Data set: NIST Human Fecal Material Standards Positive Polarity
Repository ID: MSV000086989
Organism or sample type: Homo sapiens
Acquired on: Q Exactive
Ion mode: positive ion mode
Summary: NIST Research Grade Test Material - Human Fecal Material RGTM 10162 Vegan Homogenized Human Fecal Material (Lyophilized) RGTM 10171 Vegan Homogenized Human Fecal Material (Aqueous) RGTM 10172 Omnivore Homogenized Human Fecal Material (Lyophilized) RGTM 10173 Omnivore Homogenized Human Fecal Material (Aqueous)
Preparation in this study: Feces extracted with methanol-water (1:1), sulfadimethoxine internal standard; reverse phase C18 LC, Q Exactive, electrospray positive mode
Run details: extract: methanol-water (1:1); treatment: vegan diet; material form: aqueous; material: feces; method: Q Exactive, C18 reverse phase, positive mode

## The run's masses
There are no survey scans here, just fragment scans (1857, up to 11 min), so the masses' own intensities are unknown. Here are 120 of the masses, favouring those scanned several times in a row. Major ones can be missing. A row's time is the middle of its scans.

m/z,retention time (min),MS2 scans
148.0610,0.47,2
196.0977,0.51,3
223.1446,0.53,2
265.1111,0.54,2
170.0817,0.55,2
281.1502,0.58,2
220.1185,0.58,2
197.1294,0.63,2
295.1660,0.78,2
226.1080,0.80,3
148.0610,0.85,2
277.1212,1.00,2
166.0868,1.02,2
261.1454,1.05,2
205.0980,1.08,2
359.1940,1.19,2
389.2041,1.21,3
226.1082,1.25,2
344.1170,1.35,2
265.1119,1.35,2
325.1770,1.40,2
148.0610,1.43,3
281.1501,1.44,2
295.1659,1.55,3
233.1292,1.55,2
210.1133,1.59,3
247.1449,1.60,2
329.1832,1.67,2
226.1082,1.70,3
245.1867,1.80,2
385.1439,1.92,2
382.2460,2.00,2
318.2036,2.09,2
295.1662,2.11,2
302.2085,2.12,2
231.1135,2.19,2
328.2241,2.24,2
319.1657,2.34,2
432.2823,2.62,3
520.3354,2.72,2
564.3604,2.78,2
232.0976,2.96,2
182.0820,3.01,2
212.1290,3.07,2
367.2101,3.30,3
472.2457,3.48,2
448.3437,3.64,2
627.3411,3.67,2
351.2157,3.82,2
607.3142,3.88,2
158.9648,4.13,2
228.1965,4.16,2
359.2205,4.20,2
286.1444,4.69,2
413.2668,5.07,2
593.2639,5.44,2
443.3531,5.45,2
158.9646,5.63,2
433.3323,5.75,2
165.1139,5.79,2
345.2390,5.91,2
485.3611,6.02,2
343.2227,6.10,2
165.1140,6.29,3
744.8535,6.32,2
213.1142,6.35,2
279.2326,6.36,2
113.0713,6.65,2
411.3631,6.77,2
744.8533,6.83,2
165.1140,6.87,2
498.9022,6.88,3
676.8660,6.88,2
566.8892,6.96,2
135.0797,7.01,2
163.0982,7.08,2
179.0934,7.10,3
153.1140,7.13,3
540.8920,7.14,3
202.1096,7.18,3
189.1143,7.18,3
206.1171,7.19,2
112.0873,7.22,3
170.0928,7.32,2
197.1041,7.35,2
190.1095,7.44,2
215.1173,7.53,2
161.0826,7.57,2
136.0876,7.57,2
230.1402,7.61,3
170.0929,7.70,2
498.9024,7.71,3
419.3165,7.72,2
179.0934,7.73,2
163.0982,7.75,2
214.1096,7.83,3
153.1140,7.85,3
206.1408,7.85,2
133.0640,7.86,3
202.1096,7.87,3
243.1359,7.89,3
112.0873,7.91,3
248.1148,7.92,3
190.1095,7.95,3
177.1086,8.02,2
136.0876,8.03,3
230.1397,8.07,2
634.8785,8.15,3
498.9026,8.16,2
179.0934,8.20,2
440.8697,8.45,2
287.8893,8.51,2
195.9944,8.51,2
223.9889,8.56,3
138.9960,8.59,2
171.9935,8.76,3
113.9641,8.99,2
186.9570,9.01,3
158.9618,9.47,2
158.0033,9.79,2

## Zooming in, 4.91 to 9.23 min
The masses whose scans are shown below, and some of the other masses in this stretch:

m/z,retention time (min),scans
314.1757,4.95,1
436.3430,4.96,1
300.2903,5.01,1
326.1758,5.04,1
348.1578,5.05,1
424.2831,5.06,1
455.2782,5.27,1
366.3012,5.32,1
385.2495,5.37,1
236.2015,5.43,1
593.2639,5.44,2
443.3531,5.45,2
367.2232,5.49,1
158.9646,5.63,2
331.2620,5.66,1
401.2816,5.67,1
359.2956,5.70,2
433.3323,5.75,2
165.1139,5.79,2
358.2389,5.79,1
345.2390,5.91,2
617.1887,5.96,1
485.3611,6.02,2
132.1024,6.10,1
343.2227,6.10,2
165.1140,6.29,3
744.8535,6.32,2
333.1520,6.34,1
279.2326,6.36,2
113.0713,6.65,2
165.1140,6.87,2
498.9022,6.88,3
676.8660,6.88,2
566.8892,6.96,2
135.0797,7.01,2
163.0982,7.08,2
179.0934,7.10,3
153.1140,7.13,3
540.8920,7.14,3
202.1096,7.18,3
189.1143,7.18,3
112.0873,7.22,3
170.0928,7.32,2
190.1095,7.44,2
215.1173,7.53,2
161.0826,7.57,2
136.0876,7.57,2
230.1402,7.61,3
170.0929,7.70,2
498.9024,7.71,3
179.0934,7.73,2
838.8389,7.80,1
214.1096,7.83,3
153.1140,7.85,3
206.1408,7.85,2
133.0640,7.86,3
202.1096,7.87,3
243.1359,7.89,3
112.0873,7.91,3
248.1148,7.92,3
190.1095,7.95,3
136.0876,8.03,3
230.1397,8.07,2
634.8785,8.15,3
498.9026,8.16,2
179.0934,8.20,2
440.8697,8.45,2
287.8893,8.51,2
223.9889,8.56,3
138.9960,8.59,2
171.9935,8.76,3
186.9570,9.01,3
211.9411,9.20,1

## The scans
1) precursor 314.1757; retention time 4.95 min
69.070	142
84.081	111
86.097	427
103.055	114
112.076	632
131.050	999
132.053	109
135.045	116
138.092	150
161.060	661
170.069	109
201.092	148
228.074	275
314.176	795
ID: Composition C19H24NO3+; not identified further. Likely class: Benzodioxoles.
Peak assignments: 314.176 C19H24NO3+ (precursor) | 201.092 C13H13O2+ | 161.060 C10H9O2+ | 138.092 C8H12NO+ | 135.045 C8H7O2+ | 131.050 C9H7O+ | 112.076 C6H10NO+ | 103.055 C8H7+ | 86.097 C5H12N+ | 84.081 C5H10N+ | 69.070 C5H9+

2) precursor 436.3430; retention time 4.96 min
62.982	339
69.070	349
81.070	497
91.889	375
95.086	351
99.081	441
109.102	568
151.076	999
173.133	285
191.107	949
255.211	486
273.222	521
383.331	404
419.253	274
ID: Composition C26H46NO4+; not identified further.
Peak assignments: 273.222 C19H29O+ | 191.107 C12H15O2+ | 173.133 C13H17+ | 151.076 C9H11O2+ | 109.102 C8H13+ | 99.081 C6H11O+ | 95.086 C7H11+ | 81.070 C6H9+ | 69.070 C5H9+

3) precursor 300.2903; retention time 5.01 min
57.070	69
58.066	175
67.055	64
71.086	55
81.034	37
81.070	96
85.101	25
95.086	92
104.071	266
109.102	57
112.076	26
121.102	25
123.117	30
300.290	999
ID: Composition C18H38NO2+; not identified further.
Peak assignments: 300.290 C18H38NO2+ (precursor) | 123.117 C9H15+ | 121.102 C9H13+ | 112.076 C6H10NO+ | 109.102 C8H13+ | 104.071 C4H10NO2+ | 95.086 C7H11+ | 85.101 C6H13+ | 81.070 C6H9+ | 81.034 C5H5O+ | 71.086 C5H11+ | 67.055 C5H7+ | 58.066 C3H8N+ | 57.070 C4H9+

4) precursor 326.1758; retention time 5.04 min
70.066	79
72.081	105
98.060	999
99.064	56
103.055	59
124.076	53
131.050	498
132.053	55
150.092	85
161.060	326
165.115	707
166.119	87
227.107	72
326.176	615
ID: Composition C20H24NO3+; not identified further. Likely class: Benzodioxoles.
Peak assignments: 326.176 C20H24NO3+ (precursor) | 227.107 C15H15O2+ (loss of C5H9NO) | 165.115 C10H15NO+• | 161.060 C10H9O2+ | 150.092 C9H12NO+ | 131.050 C9H7O+ | 124.076 C7H10NO+ | 103.055 C8H7+ | 98.060 C5H8NO+ | 72.081 C4H10N+ | 70.066 C4H8N+

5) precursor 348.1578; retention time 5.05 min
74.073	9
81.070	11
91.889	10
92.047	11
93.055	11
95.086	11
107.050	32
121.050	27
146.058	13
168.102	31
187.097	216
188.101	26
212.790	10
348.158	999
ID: [M+Na]+ of C20H23NO3; best candidate, uncertain: O=C(C=CC=CCCC=Cc1ccc2c(c1)OCO2)N1CCCC1. This scan alone may not settle the call.
Possible structures for C20H23NO3 [M+Na]+ (probability): O=C(C=CC=CCCC=Cc1ccc2c(c1)OCO2)N1CCCC1 (0.65) | none of these (0.35)
Peak assignments: 348.158 C20H23NNaO3+ (precursor) | 187.097 C10H14NNaO+• | 168.102 C9H14NO2+ | 146.058 C7H9NNaO+ | 107.050 C7H7O+ | 95.086 C7H11+ | 93.055 C3H9O3+ | 92.047 C4H7NNa+ | 81.070 C6H9+

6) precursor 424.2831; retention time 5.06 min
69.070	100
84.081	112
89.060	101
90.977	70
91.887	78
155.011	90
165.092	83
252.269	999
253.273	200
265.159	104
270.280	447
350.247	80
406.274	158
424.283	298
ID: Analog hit: LPE O-16:1 | [M+H]+ | delta -14.0157 | -CH2. 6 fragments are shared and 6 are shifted. That gives C20H42NO6P ([M+H]+). The link is tentative.
Peak assignments: 424.283 C20H43NO6P+ (precursor) | 406.274 C20H41NO5P+ (loss of H2O) | 350.247 C17H37NO4P+ (loss of C3H6O2) | 270.280 C17H36NO+ | 252.269 C17H34N+ | 155.011 C3H8O5P+ | 89.060 C4H9O2+ | 84.081 C5H10N+ | 69.070 C5H9+

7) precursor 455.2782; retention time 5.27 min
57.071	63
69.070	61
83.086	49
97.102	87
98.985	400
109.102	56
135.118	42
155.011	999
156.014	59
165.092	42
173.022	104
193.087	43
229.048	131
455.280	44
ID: Composition C21H44O8P+; not identified further. Likely class: Glycerophospholipids.
Peak assignments: 455.280 C21H44O8P+ (precursor) | 229.048 C6H14O7P+ | 193.087 C11H13O3+ | 173.022 C3H10O6P+ | 165.092 C10H13O2+ | 155.011 C3H8O5P+ | 135.118 C10H15+ | 109.102 C8H13+ | 98.985 H4O4P+ | 97.102 C7H13+ | 83.086 C6H11+ | 69.070 C5H9+ | 57.071 C4H9+

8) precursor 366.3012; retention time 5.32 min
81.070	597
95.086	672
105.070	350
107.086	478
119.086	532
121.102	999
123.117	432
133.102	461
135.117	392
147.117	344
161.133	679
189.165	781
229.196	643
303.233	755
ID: Ion C22H40NO3+, likely [M+NH4]+ of C22H36O3; structure open.
Peak assignments: 303.233 C20H31O2+ | 189.165 C14H21+ | 161.133 C12H17+ | 147.117 C11H15+ | 135.117 C10H15+ | 133.102 C10H13+ | 123.117 C9H15+ | 121.102 C9H13+ | 119.086 C9H11+ | 107.086 C8H11+ | 105.070 C8H9+ | 95.086 C7H11+ | 81.070 C6H9+

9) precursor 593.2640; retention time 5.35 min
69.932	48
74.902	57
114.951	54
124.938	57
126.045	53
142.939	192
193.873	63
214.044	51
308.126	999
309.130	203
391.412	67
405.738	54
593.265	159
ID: Composition C34H38N2NaO6+; not identified further. Likely class: Benzodioxoles. Another ion of the same compound would help confirm this.
Peak assignments: 593.265 C34H38N2NaO6+ (precursor) | 308.126 C17H19NNaO3+

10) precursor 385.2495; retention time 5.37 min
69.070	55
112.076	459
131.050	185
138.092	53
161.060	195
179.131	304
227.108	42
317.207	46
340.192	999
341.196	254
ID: Ion C23H33N2O3+, likely [M+H]+ of C23H32N2O3; structure open. Likely class: Benzodioxoles.
Peak assignments: 340.192 C21H26NO3+ (loss of C2H7N) | 227.108 C15H15O2+ | 179.131 C11H17NO+• | 161.060 C10H9O2+ | 138.092 C8H12NO+ | 131.050 C9H7O+ | 112.076 C6H10NO+ | 69.070 C5H9+

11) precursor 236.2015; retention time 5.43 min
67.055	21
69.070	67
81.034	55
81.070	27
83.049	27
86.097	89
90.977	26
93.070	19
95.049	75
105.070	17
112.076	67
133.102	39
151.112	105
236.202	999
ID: Probably FA 10:2 amide of piperidine, C15H25NO, as [M+H]+.
Peak assignments: 236.202 C15H26NO+ (precursor) | 151.112 C10H15O+ (loss of C5H11N) | 133.102 C10H13+ | 112.076 C6H10NO+ | 105.070 C8H9+ | 95.049 C6H7O+ | 93.070 C7H9+ | 86.097 C5H12N+ | 83.049 C5H7O+ | 81.070 C6H9+ | 81.034 C5H5O+ | 69.070 C5H9+ | 67.055 C5H7+

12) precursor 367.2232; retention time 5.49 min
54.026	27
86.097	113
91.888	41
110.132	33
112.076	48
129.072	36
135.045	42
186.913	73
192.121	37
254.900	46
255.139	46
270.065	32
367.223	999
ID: Fragments with one fitting formula: 112.076 C6H10NO+, 86.097 C5H12N+. Possible markers: 86.097 (leucine or isoleucine immonium).

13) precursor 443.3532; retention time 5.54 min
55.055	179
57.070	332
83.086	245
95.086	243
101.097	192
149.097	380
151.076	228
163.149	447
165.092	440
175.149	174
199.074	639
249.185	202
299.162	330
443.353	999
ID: Ion C29H47O3+, likely [M+H]+ of C29H46O3; structure open.
Peak assignments: 443.353 C29H47O3+ (precursor) | 249.185 C16H25O2+ | 175.149 C13H19+ | 165.092 C10H13O2+ | 163.149 C12H19+ | 151.076 C9H11O2+ | 149.097 C10H13O+ | 101.097 C6H13O+ | 95.086 C7H11+ | 83.086 C6H11+ | 57.070 C4H9+ | 55.055 C4H7+

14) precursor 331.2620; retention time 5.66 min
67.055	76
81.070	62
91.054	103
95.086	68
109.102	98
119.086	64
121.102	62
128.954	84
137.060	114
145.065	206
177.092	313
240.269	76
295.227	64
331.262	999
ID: Fragments with one fitting formula: 137.060 C8H9O2+, 121.102 C9H13+, 119.086 C9H11+, 109.102 C8H13+, 95.086 C7H11+, 91.054 C7H7+, 81.070 C6H9+, 67.055 C5H7+. Possible markers: 91.054 (benzyl or tropylium).

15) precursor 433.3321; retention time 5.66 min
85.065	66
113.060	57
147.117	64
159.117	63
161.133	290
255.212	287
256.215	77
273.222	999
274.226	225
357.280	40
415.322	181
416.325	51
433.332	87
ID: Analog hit: Tigogenin | CC1CCC2(OC1)OC1CC3C4CCC5CC(O)CCC5(C)C4CCC3(C)C1C2C | [M+H]+ | delta +15.9949 | +O. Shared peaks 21, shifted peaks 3. Likely C27H44O4, observed as [M+H]+. The formula is firmer than the structure.
Peak assignments: 433.332 C27H45O4+ (precursor) | 273.222 C19H29O+ | 255.212 C19H27+ | 161.133 C12H17+ | 159.117 C12H15+ | 147.117 C11H15+ | 85.065 C5H9O+

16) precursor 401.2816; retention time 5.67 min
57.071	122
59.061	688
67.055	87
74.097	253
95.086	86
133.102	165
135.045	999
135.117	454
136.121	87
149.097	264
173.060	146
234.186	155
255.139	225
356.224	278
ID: Ion C24H37N2O3+, likely [M+H]+ of C24H36N2O3; structure open.
Peak assignments: 356.224 C22H30NO3+ (loss of C2H7N) | 255.139 C17H19O2+ | 234.186 C15H24NO+ | 173.060 C11H9O2+ | 149.097 C10H13O+ | 135.117 C10H15+ | 135.045 C8H7O2+ | 133.102 C10H13+ | 95.086 C7H11+ | 74.097 C4H12N+ | 67.055 C5H7+ | 59.061 C2H7N2+ | 57.071 C4H9+

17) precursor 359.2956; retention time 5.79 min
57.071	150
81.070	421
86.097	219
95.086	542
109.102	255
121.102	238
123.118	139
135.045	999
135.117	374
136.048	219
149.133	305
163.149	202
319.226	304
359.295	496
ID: Precursor ion composition C24H39O2+; no structure assigned.
Peak assignments: 359.295 C24H39O2+ (precursor) | 163.149 C12H19+ | 149.133 C11H17+ | 135.117 C10H15+ | 135.045 C8H7O2+ | 123.118 C9H15+ | 121.102 C9H13+ | 109.102 C8H13+ | 95.086 C7H11+ | 81.070 C6H9+ | 57.071 C4H9+

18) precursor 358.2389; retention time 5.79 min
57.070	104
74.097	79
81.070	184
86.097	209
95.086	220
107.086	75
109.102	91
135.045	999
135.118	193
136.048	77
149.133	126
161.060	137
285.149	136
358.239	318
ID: [M+H]+ of C22H31NO3; a weak lead is CC(C)CNC(=O)C=CCCCCCCC=Cc1ccc2c(c1)OCO2 or something close to it. Likely class: Benzodioxoles.
Possible structures for C22H31NO3 [M+H]+ (probability): CC(C)CNC(=O)C=CCCCCCCC=Cc1ccc2c(c1)OCO2 (0.22) | none of these (0.78)
Peak assignments: 358.239 C22H32NO3+ (precursor) | 285.149 C18H21O3+ (loss of C4H11N) | 161.060 C10H9O2+ | 149.133 C11H17+ | 135.118 C10H15+ | 135.045 C8H7O2+ | 109.102 C8H13+ | 107.086 C8H11+ | 95.086 C7H11+ | 86.097 C5H12N+ | 81.070 C6H9+ | 74.097 C4H12N+ | 57.070 C4H9+

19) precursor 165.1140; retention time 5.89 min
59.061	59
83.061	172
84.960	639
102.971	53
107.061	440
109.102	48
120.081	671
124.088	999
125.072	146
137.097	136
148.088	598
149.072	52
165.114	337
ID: Composition C8H13N4+; not identified further.
Peak assignments: 165.114 C8H13N4+ (precursor) | 148.088 C8H10N3+ (loss of NH3) | 124.088 C6H10N3+ (loss of C2H3N) | 107.061 C6H7N2+ (loss of C2H6N2) | 83.061 C4H7N2+ (loss of C4H6N2) | 59.061 C2H7N2+

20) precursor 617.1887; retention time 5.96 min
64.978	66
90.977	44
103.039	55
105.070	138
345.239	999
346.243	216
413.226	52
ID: Fragments with one fitting formula: 105.070 C8H9+, 103.039 C4H7O3+.

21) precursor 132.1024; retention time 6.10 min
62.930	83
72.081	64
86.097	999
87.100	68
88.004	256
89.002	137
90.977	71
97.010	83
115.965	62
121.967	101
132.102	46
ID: Ion C6H14NO2+, likely [M+H]+ of C6H13NO2; structure open. Likely class: Carboxylic acids and derivatives.
Possible structures for C6H13NO2 [M+H]+ (probability): Leucine, CC(C)CC(N)C(=O)O (0.38) | Isoleucine, CCC(C)C(N)C(=O)O (0.13) | none of these (0.49)
Peak assignments: 132.102 C6H14NO2+ (precursor) | 86.097 C5H12N+ (loss of CH2O2) | 72.081 C4H10N+ (loss of C2H4O2)

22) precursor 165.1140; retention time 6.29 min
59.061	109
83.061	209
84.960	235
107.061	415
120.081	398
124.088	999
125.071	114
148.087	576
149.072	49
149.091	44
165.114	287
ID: Composition C8H13N4+; not identified further.
Peak assignments: 165.114 C8H13N4+ (precursor) | 148.087 C8H10N3+ (loss of NH3) | 124.088 C6H10N3+ (loss of C2H3N) | 107.061 C6H7N2+ (loss of C2H6N2) | 83.061 C4H7N2+ (loss of C4H6N2) | 59.061 C2H7N2+

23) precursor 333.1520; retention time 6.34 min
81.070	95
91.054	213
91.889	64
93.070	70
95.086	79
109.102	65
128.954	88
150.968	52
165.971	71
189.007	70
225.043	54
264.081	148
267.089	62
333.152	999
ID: Fragments with one fitting formula: 109.102 C8H13+, 95.086 C7H11+, 93.070 C7H9+, 91.054 C7H7+, 81.070 C6H9+. Possible markers: 91.054 (benzyl or tropylium).

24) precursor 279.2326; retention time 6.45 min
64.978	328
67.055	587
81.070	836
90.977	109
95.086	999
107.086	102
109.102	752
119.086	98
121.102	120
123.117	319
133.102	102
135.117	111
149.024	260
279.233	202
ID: Composition C18H31O2+; not identified further. Likely class: Fatty Acyls.
Peak assignments: 279.233 C18H31O2+ (precursor) | 135.117 C10H15+ | 133.102 C10H13+ | 123.117 C9H15+ | 121.102 C9H13+ | 119.086 C9H11+ | 109.102 C8H13+ | 107.086 C8H11+ | 95.086 C7H11+ | 81.070 C6H9+ | 67.055 C5H7+

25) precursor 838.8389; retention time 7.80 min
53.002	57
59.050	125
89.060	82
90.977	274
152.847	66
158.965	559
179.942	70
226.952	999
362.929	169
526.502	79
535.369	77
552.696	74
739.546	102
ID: Fragments with one fitting formula: 89.060 C4H9O2+, 59.050 C3H7O+.

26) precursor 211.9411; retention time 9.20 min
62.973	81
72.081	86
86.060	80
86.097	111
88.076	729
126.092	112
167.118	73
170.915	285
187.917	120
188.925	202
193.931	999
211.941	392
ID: Likely inorganic or metal-containing ion.

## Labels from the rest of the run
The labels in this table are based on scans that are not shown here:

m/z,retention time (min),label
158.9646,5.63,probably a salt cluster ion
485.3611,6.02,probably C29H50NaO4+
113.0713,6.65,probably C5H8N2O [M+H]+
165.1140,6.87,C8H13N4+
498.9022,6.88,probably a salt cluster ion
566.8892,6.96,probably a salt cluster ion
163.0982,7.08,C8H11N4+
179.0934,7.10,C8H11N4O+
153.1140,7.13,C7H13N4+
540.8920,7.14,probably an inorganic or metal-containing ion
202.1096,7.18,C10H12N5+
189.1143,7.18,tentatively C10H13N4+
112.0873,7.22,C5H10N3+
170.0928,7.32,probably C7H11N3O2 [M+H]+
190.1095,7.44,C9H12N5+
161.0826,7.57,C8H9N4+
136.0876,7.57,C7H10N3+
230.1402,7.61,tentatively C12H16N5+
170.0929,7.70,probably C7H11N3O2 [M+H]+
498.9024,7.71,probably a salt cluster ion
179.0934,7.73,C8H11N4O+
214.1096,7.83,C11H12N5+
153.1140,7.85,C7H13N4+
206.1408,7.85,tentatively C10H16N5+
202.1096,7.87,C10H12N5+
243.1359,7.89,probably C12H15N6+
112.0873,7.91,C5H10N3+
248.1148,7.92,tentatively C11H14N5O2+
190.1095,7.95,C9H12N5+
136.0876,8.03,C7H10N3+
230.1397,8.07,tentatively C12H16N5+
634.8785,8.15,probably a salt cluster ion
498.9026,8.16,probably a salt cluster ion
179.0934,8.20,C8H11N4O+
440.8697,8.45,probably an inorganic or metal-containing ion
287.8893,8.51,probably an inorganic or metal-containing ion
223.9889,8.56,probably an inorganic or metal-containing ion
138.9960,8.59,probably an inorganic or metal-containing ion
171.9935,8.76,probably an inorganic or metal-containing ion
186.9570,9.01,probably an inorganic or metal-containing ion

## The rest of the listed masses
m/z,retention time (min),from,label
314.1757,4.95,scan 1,C19H24NO3+
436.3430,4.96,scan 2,C26H46NO4+
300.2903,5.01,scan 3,C18H38NO2+
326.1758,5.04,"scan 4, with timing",probably [M+H]+ of the molecule that gives 348.1578 (tentatively O=C(C=CC=CCCC=Cc1ccc2c(c1)OCO2)N1CCCC1)
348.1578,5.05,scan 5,"tentatively O=C(C=CC=CCCC=Cc1ccc2c(c1)OCO2)N1CCCC1, C20H23NO3 [M+Na]+"
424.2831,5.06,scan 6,probably C20H42NO6P [M+H]+
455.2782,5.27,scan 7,C21H44O8P+
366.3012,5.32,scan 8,probably C22H36O3 [M+NH4]+
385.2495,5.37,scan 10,probably C23H32N2O3 [M+H]+
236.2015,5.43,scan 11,"likely FA 10:2 amide of piperidine, C15H25NO [M+H]+"
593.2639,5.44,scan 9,probably C34H38N2NaO6+
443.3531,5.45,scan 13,probably C29H46O3 [M+H]+
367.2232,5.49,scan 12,no label
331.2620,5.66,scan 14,no label
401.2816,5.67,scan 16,probably C24H36N2O3 [M+H]+
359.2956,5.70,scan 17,C24H39O2+
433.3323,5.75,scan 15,probably C27H44O4 [M+H]+
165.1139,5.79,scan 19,C8H13N4+
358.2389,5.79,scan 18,"tentatively CC(C)CNC(=O)C=CCCCCCCC=Cc1ccc2c(c1)OCO2 or an isomer, C22H31NO3 [M+H]+"
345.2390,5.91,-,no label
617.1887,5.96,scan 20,no label
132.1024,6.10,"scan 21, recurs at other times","probably C6H13NO2 [M+H]+ (perhaps background, or a peak's tail)"
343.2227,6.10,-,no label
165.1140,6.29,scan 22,C8H13N4+
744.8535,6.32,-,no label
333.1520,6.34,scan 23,no label
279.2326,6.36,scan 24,C18H31O2+
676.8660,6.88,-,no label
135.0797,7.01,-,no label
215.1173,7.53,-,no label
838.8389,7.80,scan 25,no label
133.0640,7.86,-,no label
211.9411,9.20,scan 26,probably an inorganic or metal-containing ion

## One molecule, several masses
- At 5.05 min, 2 masses probably come from one molecule, tentatively O=C(C=CC=CCCC=Cc1ccc2c(c1)OCO2)N1CCCC1 (C20H23NO3): 348.1578 [M+Na]+ and 326.1758 [M+H]+.